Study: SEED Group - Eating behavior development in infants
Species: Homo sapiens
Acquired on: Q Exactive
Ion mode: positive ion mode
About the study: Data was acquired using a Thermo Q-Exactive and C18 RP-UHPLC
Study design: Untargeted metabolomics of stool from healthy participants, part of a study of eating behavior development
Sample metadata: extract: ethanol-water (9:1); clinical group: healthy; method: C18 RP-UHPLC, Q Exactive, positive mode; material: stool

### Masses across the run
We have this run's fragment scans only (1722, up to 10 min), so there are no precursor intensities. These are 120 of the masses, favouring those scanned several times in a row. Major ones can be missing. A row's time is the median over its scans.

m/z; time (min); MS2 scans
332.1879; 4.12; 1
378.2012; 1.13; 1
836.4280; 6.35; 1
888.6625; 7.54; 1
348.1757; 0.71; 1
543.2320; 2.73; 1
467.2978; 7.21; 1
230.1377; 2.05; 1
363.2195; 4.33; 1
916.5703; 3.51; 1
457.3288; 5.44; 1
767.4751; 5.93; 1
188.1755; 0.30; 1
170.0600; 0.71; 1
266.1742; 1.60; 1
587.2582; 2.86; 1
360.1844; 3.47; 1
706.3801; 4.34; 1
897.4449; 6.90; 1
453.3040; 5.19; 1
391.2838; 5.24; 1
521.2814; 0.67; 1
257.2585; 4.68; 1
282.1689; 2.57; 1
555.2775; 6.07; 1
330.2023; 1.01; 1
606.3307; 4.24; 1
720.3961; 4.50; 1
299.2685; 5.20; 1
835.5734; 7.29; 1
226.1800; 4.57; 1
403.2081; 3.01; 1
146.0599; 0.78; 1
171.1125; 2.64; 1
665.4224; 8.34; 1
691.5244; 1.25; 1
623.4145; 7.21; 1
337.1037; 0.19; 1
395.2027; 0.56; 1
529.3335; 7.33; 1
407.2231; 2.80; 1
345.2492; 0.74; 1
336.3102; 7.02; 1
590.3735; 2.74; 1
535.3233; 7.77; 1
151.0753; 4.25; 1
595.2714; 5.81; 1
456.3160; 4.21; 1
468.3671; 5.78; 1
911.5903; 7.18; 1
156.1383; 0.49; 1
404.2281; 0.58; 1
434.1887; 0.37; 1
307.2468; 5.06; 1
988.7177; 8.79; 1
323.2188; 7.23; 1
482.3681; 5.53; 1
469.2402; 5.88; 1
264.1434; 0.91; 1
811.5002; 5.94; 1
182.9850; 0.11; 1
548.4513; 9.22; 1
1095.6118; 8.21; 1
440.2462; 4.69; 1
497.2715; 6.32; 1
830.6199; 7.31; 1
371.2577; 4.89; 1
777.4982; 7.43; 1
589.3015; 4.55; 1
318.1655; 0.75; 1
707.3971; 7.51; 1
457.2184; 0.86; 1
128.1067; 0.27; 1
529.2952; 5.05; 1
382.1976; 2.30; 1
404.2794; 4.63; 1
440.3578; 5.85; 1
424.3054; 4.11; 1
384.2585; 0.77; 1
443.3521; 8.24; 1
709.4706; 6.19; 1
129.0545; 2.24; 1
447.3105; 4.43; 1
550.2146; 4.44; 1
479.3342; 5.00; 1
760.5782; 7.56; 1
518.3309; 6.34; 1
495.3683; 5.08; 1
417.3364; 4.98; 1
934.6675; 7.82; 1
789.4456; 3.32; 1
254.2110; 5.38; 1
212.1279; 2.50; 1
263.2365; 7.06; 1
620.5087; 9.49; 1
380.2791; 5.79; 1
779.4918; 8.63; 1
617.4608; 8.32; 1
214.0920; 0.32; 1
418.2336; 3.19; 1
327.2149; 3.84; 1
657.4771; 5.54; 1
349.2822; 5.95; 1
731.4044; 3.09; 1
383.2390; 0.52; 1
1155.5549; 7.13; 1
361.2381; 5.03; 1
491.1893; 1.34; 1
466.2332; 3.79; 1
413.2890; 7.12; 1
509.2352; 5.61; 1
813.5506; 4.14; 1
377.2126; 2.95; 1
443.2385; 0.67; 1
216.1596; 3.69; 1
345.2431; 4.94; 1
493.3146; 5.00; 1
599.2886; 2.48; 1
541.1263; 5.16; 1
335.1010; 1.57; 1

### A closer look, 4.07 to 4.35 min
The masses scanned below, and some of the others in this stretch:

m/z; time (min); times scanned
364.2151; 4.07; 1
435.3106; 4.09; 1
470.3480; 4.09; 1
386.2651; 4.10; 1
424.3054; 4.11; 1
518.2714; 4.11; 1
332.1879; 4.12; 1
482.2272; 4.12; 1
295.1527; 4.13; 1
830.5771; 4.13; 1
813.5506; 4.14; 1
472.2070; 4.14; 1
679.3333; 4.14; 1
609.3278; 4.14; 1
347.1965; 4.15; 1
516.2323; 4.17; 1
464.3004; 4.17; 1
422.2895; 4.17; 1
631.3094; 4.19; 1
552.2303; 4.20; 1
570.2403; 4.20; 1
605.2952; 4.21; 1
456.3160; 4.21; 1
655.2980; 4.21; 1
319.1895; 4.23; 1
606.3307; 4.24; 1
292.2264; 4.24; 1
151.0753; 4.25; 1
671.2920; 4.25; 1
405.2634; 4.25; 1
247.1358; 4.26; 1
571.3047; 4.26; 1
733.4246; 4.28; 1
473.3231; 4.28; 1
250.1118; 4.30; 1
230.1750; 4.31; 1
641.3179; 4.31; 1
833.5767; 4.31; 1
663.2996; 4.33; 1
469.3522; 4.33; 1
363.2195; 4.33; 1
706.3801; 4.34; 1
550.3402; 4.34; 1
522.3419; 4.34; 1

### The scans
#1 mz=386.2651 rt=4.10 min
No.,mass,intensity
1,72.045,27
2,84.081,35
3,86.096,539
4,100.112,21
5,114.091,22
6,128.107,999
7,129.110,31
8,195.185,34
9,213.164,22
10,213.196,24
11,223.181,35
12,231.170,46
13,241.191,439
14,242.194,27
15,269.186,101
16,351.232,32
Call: Ion C19H36N3O5+, likely [M+H]+ of C19H35N3O5; structure open. Estimated probability 0.74.
Peak formulas, by exact mass:
86.096 = C5H12N+
128.107 = C7H14NO+
231.170 = C11H23N2O3+ (loss of C8H13NO2)
241.191 = C13H25N2O2+ (loss of C6H11NO3)
269.186 = C14H25N2O3+ (loss of C5H11NO2)

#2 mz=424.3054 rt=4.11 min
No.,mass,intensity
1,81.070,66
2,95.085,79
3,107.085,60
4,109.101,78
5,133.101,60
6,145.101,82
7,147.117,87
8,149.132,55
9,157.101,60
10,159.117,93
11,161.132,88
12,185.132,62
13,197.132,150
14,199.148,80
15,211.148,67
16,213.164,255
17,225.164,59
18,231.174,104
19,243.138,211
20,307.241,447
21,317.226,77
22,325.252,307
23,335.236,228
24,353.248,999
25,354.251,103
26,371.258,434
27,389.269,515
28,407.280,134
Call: 3-alpha-7-beta-12-keto, CC(CCC(=O)O)C1CCC2C3C(O)CC4CC(O)CCC4(C)C3CC(=O)C12C or a close isomer (C24H38O5, [M+NH4]+). Estimated probability 0.93. Class: Steroids and steroid derivatives.
Ranked candidates for C24H38O5 [M+NH4]+:
3-alpha-7-beta-12-keto, CC(CCC(=O)O)C1CCC2C3C(O)CC4CC(O)CCC4(C)C3CC(=O)C12C, p=0.40
other, p=0.60
Peak formulas, by exact mass:
81.070 = C6H9+
95.085 = C7H11+
107.085 = C8H11+
109.101 = C8H13+
145.101 = C11H13+
147.117 = C11H15+
149.132 = C11H17+
157.101 = C12H13+
159.117 = C12H15+
161.132 = C12H17+
185.132 = C14H17+
197.132 = C15H17+
199.148 = C15H19+
211.148 = C16H19+
213.164 = C16H21+
225.164 = C17H21+
231.174 = C16H23O+ (loss of C8H19NO4)
307.241 = C23H31+
325.252 = C23H33O+
335.236 = C24H31O+
353.248 = C24H33O2+
371.258 = C24H35O3+ (loss of 2 H2O + NH3)
389.269 = C24H37O4+ (loss of H2O + NH3)
407.280 = C24H39O5+ (loss of NH3)

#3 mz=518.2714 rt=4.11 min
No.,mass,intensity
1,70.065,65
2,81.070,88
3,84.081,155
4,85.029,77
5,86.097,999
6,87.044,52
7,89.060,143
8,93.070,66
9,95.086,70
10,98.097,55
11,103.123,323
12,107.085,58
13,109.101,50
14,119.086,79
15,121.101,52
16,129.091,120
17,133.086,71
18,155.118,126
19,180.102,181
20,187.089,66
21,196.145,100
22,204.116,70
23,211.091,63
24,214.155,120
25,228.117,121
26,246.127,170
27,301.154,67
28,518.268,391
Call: Ion formula probably C28H40NO8+. The call may need more than this one scan. Estimated probability 0.55.
Ranked candidates for C28H41NO9 [M+H-H2O]+:
Thailanstatin A, CC(=O)OC(C)C=CC(=O)NC1CC(C)C(CC=C(C)C=CC2OC(CC(=O)O)CC3(CO3)C2O)OC1C, p=0.20
CC(=O)OC(C)C=CC(=O)NC1CC(C)C(CC=C(C)C=CC2CC3(CO3)CC(O)(CC(=O)O)O2)OC1C, p=0.03
other, p=0.77
Peak formulas, by exact mass:
70.065 = C4H8N+
81.070 = C6H9+
84.081 = C5H10N+
85.029 = C4H5O2+
86.097 = C5H12N+
87.044 = C4H7O2+
93.070 = C7H9+
95.086 = C7H11+
98.097 = C6H12N+
107.085 = C8H11+
109.101 = C8H13+
119.086 = C9H11+
121.101 = C9H13+
129.091 = C7H13O2+
180.102 = C10H14NO2+
246.127 = C18H16N+

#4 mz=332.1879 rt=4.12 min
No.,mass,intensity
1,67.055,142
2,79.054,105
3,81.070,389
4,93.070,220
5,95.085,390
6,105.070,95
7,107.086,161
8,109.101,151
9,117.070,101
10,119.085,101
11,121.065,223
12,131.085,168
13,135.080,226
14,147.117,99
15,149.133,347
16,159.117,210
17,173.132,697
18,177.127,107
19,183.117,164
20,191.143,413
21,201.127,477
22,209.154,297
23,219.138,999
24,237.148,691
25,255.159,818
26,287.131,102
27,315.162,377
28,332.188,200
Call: The ion is C16H30NO4S+. Estimated probability 0.90.
Peak formulas, by exact mass:
67.055 = C5H7+
79.054 = C6H7+
81.070 = C6H9+
93.070 = C7H9+
95.085 = C7H11+
105.070 = C8H9+
107.086 = C8H11+
109.101 = C8H13+
117.070 = C9H9+
119.085 = C9H11+
121.065 = C8H9O+
131.085 = C10H11+
135.080 = C9H11O+
147.117 = C11H15+
149.133 = C11H17+ (loss of C5H13NO4S)
159.117 = C12H15+
173.132 = C13H17+
177.127 = C12H17O+
183.117 = C14H15+
191.143 = C13H19O+
201.127 = C14H17O+
209.154 = C13H21O2+ (loss of C3H9NO2S)
219.138 = C14H19O2+
237.148 = C14H21O3+
255.159 = C14H23O4+ (loss of C2H7NS)
287.131 = C14H23O4S+ (loss of C2H7N)
315.162 = C16H27O4S+ (loss of NH3)
332.188 = precursor

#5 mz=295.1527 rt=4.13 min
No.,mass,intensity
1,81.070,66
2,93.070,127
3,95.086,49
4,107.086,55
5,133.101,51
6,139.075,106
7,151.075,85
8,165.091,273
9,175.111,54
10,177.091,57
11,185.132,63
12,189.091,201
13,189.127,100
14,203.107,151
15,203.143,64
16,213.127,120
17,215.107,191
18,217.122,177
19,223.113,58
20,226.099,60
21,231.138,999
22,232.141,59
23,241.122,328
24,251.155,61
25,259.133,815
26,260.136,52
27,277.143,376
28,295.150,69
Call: Ion C16H23O5+, likely [M+H]+ of C16H22O5; structure open. Estimated probability 0.77.
Ranked candidates for C16H22O5 [M+H]+:
Tocopheronic acid, CC1=C(C)C(=O)C(CCC(C)(O)CCC(=O)O)=C(C)C1=O, p=0.48
other, p=0.52
Peak formulas, by exact mass:
81.070 = C6H9+
93.070 = C7H9+
95.086 = C7H11+
107.086 = C8H11+ (loss of C8H12O5)
139.075 = C8H11O2+ (loss of C8H12O3)
151.075 = C9H11O2+ (loss of C7H12O3)
165.091 = C10H13O2+ (loss of C6H10O3)
175.111 = C12H15O+ (loss of C4H8O4)
177.091 = C11H13O2+ (loss of C5H10O3)
185.132 = C14H17+ (loss of C2H6O5)
189.091 = C12H13O2+ (loss of C4H10O3)
189.127 = C13H17O+ (loss of C3H6O4)
203.107 = C13H15O2+ (loss of C3H8O3)
203.143 = C14H19O+ (loss of C2H4O4)
213.127 = C15H17O+
215.107 = C14H15O2+
217.122 = C14H17O2+ (loss of C2H6O3)
231.138 = C15H19O2+ (loss of CH2O2 + H2O)
241.122 = C16H17O2+ (loss of 3 H2O)
259.133 = C16H19O3+ (loss of 2 H2O)
277.143 = C16H21O4+ (loss of H2O)

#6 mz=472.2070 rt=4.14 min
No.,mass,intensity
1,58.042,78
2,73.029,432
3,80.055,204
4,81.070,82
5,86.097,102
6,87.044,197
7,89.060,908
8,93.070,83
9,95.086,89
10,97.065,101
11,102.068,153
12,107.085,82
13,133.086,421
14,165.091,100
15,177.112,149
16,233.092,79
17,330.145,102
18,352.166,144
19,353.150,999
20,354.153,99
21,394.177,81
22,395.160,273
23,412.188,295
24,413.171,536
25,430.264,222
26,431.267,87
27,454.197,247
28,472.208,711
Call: Mass differences fit H2O to 454.197, C2H4O2 to 412.188. Candidate ion formulas, none certain: C24H30N3O7+ 0.66; C22H35NO8P+ 0.33. The first would be C24H29N3O7 as [M+H]+. Under C24H30N3O7+: assigned ions: 454.197 C24H28N3O6+, 413.171 C22H25N2O6+, 412.188 C22H26N3O5+, 395.160 C22H23N2O5+, 394.177 C22H24N3O4+, 353.150 C20H21N2O4+, 352.166 C20H22N3O3+, 330.145 C17H20N3O4+, 233.092 C12H13N2O3+, 165.091 C10H13O2+, 107.085 C8H11+, 97.065 C6H9O+, 95.086 C7H11+, 93.070 C7H9+, 87.044 C4H7O2+, 86.097 C5H12N+, 81.070 C6H9+, 73.029 C3H5O2+. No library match.

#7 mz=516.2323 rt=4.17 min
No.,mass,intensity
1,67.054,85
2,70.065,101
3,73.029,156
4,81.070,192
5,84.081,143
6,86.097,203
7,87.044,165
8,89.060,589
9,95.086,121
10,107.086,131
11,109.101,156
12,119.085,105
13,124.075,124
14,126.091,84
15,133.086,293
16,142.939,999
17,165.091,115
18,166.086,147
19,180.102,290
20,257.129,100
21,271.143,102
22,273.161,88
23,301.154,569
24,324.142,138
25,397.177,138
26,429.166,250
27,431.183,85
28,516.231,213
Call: Low-mass fragments fit 126.091 C7H12NO+, 119.085 C9H11+, 109.101 C8H13+, 107.086 C8H11+, 95.086 C7H11+, 89.060 C4H9O2+, 87.044 C4H7O2+, 86.097 C5H12N+, 84.081 C5H10N+, 81.070 C6H9+, 73.029 C3H5O2+, 70.065 C4H8N+, 67.054 C5H7+. Formula: undetermined. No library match.

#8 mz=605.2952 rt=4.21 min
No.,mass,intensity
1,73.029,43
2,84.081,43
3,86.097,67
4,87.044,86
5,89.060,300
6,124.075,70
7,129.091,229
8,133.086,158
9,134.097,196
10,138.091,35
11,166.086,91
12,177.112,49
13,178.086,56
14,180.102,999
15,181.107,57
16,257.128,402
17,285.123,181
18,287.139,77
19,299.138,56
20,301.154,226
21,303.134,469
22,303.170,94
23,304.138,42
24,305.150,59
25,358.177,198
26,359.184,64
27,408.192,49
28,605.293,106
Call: Ion C33H41N4O7+, likely [M+H]+ of C33H40N4O7; structure open. Estimated probability 0.93. Class: Tetrapyrroles and derivatives.
Peak formulas, by exact mass:
73.029 = C3H5O2+
84.081 = C5H10N+
86.097 = C5H12N+
87.044 = C4H7O2+
124.075 = C7H10NO+
129.091 = C7H13O2+
134.097 = C9H12N+
166.086 = C9H12NO2+
178.086 = C10H12NO2+
180.102 = C10H14NO2+
257.128 = C15H17N2O2+
285.123 = C16H17N2O3+
287.139 = C16H19N2O3+
299.138 = C17H19N2O3+
301.154 = C17H21N2O3+
303.134 = C16H19N2O4+
303.170 = C17H23N2O3+
305.150 = C16H21N2O4+
358.177 = C19H24N3O4+
359.184 = C21H27O5+
408.192 = C23H26N3O4+ (loss of C10H15NO3)
605.293 = precursor

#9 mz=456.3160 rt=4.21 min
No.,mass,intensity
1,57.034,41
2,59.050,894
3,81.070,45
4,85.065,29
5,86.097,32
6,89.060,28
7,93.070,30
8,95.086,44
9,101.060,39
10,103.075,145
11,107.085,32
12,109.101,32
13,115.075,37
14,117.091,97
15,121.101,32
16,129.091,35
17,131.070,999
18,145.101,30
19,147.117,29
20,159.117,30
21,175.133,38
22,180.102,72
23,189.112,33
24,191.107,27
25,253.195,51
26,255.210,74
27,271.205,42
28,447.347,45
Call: Ion C21H46NO9+, likely [M+NH4]+ of C21H42O9; structure open. Estimated probability 0.95.
Ranked candidates for C21H42O9 [M+NH4]+:
CC(O)COC(C)COC(C)COC(C)COC(C)COC(C)COC(C)C(=O)O (in silico), p=0.12
other, p=0.88
Peak formulas, by exact mass:
57.034 = C3H5O+
59.050 = C3H7O+
81.070 = C6H9+
95.086 = C7H11+
103.075 = C5H11O2+
117.091 = C6H13O2+
131.070 = C6H11O3+
180.102 = C10H14NO2+

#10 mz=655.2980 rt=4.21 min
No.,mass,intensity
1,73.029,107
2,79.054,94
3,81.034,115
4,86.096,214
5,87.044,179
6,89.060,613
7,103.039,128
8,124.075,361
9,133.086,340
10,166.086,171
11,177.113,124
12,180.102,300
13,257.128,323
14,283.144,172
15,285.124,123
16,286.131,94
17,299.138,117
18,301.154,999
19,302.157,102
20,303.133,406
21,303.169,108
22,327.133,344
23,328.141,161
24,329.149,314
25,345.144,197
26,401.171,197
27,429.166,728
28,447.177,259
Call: Low-mass fragments fit 103.039 C4H7O3+, 89.060 C4H9O2+, 87.044 C4H7O2+, 86.096 C5H12N+, 81.034 C5H5O+, 79.054 C6H7+, 73.029 C3H5O2+. Formula: undetermined. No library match.

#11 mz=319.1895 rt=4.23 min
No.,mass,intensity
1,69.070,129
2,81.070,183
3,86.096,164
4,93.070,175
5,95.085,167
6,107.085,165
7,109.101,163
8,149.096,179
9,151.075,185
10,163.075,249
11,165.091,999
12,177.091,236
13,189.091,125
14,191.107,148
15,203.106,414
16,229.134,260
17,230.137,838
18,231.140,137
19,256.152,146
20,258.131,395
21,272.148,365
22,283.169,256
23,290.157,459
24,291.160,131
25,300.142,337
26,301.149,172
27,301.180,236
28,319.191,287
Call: Mass differences fit H2O to 301.180, 2 H2O to 283.169. Low-mass fragments fit 149.096 C10H13O+, 109.101 C8H13+, 107.085 C8H11+, 95.085 C7H11+, 93.070 C7H9+, 86.096 C5H12N+, 81.070 C6H9+, 69.070 C5H9+. Formula: undetermined. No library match.

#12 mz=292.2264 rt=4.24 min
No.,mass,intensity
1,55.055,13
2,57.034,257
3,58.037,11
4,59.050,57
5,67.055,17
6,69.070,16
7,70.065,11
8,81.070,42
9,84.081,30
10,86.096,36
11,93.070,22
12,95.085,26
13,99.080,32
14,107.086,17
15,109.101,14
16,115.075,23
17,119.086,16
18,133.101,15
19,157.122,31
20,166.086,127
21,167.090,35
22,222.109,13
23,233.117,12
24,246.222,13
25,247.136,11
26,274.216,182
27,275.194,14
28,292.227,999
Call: The ion is C18H30NO2+. Estimated probability 0.98.
Peak formulas, by exact mass:
55.055 = C4H7+
57.034 = C3H5O+
59.050 = C3H7O+
67.055 = C5H7+
69.070 = C5H9+
70.065 = C4H8N+
81.070 = C6H9+
84.081 = C5H10N+
86.096 = C5H12N+
93.070 = C7H9+ (loss of C11H21NO2)
95.085 = C7H11+ (loss of C11H19NO2)
99.080 = C6H11O+ (loss of C12H19NO)
107.086 = C8H11+ (loss of C10H19NO2)
109.101 = C8H13+ (loss of C10H17NO2)
115.075 = C6H11O2+ (loss of C12H19N)
119.086 = C9H11+ (loss of C9H19NO2)
157.122 = C9H17O2+ (loss of C9H13N)
166.086 = C9H12NO2+ (loss of C9H18)
246.222 = C17H28N+ (loss of CH2O2)
274.216 = C18H28NO+ (loss of H2O)
292.227 = precursor

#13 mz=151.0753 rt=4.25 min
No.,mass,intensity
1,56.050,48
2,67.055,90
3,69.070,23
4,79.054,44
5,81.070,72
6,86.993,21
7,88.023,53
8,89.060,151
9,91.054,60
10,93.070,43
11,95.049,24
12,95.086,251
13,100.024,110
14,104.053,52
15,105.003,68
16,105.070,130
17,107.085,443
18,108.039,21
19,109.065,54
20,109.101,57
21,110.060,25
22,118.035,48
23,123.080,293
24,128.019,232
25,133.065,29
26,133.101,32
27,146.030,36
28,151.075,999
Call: The ion is C9H11O2+. Estimated probability 0.99.
Peak formulas, by exact mass:
67.055 = C5H7+ (loss of C4H4O2)
69.070 = C5H9+ (loss of C4H2O2)
79.054 = C6H7+ (loss of C3H4O2)
81.070 = C6H9+ (loss of C3H2O2)
91.054 = C7H7+ (loss of C2H4O2)
93.070 = C7H9+ (loss of C2H2O2)
95.049 = C6H7O+ (loss of C3H4O)
95.086 = C7H11+ (loss of C2O2)
105.070 = C8H9+ (loss of CH2O2)
107.085 = C8H11+ (loss of CO2)
109.065 = C7H9O+ (loss of C2H2O)
123.080 = C8H11O+ (loss of CO)
133.065 = C9H9O+ (loss of H2O)
151.075 = precursor

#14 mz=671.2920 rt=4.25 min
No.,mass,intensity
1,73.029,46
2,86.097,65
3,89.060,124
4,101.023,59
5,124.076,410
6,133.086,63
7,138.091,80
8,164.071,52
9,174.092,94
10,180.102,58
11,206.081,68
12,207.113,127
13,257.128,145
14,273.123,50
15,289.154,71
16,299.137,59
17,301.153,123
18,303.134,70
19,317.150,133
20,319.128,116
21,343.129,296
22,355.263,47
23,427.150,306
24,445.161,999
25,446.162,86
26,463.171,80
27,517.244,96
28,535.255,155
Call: Low-mass fragments fit 138.091 C8H12NO+, 124.076 C7H10NO+, 101.023 C4H5O3+, 89.060 C4H9O2+, 86.097 C5H12N+. Formula: undetermined. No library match.

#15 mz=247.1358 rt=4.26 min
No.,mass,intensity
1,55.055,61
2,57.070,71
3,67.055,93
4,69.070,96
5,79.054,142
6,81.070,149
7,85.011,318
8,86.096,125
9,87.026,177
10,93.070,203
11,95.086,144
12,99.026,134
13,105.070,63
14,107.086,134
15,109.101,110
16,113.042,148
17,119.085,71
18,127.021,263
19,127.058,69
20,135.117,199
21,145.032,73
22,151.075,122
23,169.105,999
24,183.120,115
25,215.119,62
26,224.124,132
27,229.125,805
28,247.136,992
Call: Formula only (level 4): ion C12H23O3S+; adduct uncertain.
Peak formulas, by exact mass:
55.055 = C4H7+ (loss of C8H16O3S)
57.070 = C4H9+ (loss of C8H14O3S)
67.055 = C5H7+ (loss of C7H16O3S)
69.070 = C5H9+ (loss of C7H14O3S)
79.054 = C6H7+
81.070 = C6H9+ (loss of C6H14O3S)
85.011 = C4H5S+ (loss of C8H18O3)
87.026 = C4H7S+ (loss of C8H16O3)
93.070 = C7H9+
95.086 = C7H11+ (loss of C5H12O3S)
99.026 = C5H7S+ (loss of C7H16O3)
105.070 = C8H9+
107.086 = C8H11+
109.101 = C8H13+ (loss of C4H10O3S)
113.042 = C6H9S+ (loss of C6H14O3)
119.085 = C9H11+
127.021 = C6H7OS+
127.058 = C7H11S+ (loss of C5H12O3)
135.117 = C10H15+
145.032 = C6H9O2S+ (loss of C6H14O)
151.075 = C9H11O2+
169.105 = C10H17S+ (loss of C2H6O3)
183.120 = C11H19S+ (loss of CH2O2 + H2O)
229.125 = C12H21O2S+ (loss of H2O)
247.136 = precursor

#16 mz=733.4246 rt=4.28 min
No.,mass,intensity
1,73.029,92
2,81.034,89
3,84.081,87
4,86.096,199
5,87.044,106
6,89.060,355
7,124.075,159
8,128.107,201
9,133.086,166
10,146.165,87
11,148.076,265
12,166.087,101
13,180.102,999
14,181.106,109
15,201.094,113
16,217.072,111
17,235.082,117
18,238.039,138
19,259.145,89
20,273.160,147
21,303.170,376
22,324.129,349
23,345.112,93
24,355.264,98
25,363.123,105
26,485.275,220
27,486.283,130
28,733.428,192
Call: Low-mass fragments fit 166.087 C9H12NO2+, 146.165 C7H20N3+, 128.107 C7H14NO+, 89.060 C4H9O2+, 87.044 C4H7O2+, 86.096 C5H12N+, 84.081 C5H10N+, 81.034 C5H5O+, 73.029 C3H5O2+. Formula: undetermined. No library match.

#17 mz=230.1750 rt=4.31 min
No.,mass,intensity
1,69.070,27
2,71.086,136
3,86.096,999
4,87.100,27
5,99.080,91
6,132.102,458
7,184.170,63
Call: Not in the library, but it fragments like Leu-C7:0 (CCCCCCC(=O)NC(CC(C)C)C(=O)O) offset by -14.0157 = -CH2. So [M+H]+ of C12H23NO3. Reads as one CH2 fewer (demethylated form or lower homolog).
Peak formulas, by exact mass:
69.070 = C5H9+ (loss of C7H15NO3)
71.086 = C5H11+ (loss of C7H13NO3)
86.096 = C5H12N+ (loss of C7H12O3)
99.080 = C6H11O+ (loss of C6H13NO2)
132.102 = C6H14NO2+ (loss of C6H10O)
184.170 = C11H22NO+ (loss of CH2O2)

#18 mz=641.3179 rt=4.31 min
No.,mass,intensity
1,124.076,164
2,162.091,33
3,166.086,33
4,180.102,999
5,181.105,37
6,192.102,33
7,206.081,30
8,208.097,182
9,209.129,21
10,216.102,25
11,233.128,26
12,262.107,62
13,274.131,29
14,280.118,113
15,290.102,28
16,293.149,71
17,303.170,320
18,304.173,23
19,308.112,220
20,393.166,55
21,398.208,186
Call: Ion formula probably C33H45N4O9+. Another ion of the same compound would help confirm this. Estimated probability 0.62.
Peak formulas, by exact mass:
124.076 = C7H10NO+
180.102 = C10H14NO2+
208.097 = C11H14NO3+
262.107 = C14H16NO4+
280.118 = C14H18NO5+
293.149 = C15H21N2O4+
303.170 = C17H23N2O3+
308.112 = C15H18NO6+
393.166 = C19H25N2O7+
398.208 = C22H28N3O4+

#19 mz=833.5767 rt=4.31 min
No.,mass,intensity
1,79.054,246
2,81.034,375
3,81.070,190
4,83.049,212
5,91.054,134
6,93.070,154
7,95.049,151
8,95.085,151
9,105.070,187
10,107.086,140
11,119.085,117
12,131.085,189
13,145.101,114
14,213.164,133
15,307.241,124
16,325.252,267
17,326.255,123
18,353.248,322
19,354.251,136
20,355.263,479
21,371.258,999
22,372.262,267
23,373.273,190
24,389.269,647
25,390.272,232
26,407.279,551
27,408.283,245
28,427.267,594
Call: Low-mass fragments fit 145.101 C11H13+, 131.085 C10H11+, 119.085 C9H11+, 107.086 C8H11+, 105.070 C8H9+, 95.085 C7H11+, 95.049 C6H7O+, 93.070 C7H9+, 91.054 C7H7+, 83.049 C5H7O+, 81.070 C6H9+, 81.034 C5H5O+, 79.054 C6H7+. Formula: undetermined. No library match.

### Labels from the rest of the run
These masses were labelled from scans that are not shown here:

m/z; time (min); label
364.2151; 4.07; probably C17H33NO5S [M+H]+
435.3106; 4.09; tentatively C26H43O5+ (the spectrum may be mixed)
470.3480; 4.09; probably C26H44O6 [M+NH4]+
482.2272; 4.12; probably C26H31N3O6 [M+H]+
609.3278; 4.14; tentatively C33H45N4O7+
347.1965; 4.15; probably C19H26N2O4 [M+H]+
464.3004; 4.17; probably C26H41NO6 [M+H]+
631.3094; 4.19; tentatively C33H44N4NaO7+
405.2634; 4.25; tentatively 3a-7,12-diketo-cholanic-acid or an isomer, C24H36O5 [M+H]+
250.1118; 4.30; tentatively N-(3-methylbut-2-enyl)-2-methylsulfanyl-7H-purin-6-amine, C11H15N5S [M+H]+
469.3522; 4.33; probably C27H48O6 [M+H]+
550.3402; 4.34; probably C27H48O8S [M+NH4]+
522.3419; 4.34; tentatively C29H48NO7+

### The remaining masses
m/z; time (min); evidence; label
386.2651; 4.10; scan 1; probably C19H35N3O5 [M+H]+
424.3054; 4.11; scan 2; 3-alpha-7-beta-12-keto or an isomer, C24H38O5 [M+NH4]+
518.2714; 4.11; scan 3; tentatively C28H40NO8+
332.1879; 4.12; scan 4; C16H30NO4S+
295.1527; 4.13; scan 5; probably C16H22O5 [M+H]+
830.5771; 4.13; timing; probably [2M+NH4]+ of the molecule that gives 424.3054 (3-alpha-7-beta-12-keto or an isomer)
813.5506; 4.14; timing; probably [2M+H]+ of the molecule that gives 424.3054 (3-alpha-7-beta-12-keto or an isomer)
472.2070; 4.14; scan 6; unknown
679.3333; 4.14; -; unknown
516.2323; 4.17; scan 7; unknown
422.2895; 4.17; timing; probably [M+NH4]+ of the molecule that gives 405.2634 (tentatively 3a-7,12-diketo-cholanic-acid or an isomer)
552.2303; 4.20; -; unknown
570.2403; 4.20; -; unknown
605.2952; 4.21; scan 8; probably C33H40N4O7 [M+H]+
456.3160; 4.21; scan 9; probably C21H42O9 [M+NH4]+
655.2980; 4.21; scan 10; unknown
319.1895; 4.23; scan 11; unknown
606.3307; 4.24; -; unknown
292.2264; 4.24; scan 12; C18H30NO2+
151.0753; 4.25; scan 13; C9H11O2+
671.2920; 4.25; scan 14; unknown
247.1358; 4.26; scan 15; C12H23O3S+
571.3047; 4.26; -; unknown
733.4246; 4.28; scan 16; unknown
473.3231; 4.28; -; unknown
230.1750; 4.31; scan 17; probably C12H23NO3 [M+H]+
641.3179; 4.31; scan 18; tentatively C33H45N4O9+
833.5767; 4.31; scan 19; unknown
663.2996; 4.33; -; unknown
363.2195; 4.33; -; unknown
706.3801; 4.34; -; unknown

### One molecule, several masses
- At 4.11 min, 3 masses probably come from one molecule, 3-alpha-7-beta-12-keto or an isomer (C24H38O5): 424.3054 [M+NH4]+, 813.5506 [2M+H]+ and 830.5771 [2M+NH4]+.
- At 4.25 min, 2 masses probably come from one molecule, tentatively 3a-7,12-diketo-cholanic-acid or an isomer (C24H36O5): 405.2634 [M+H]+ and 422.2895 [M+NH4]+.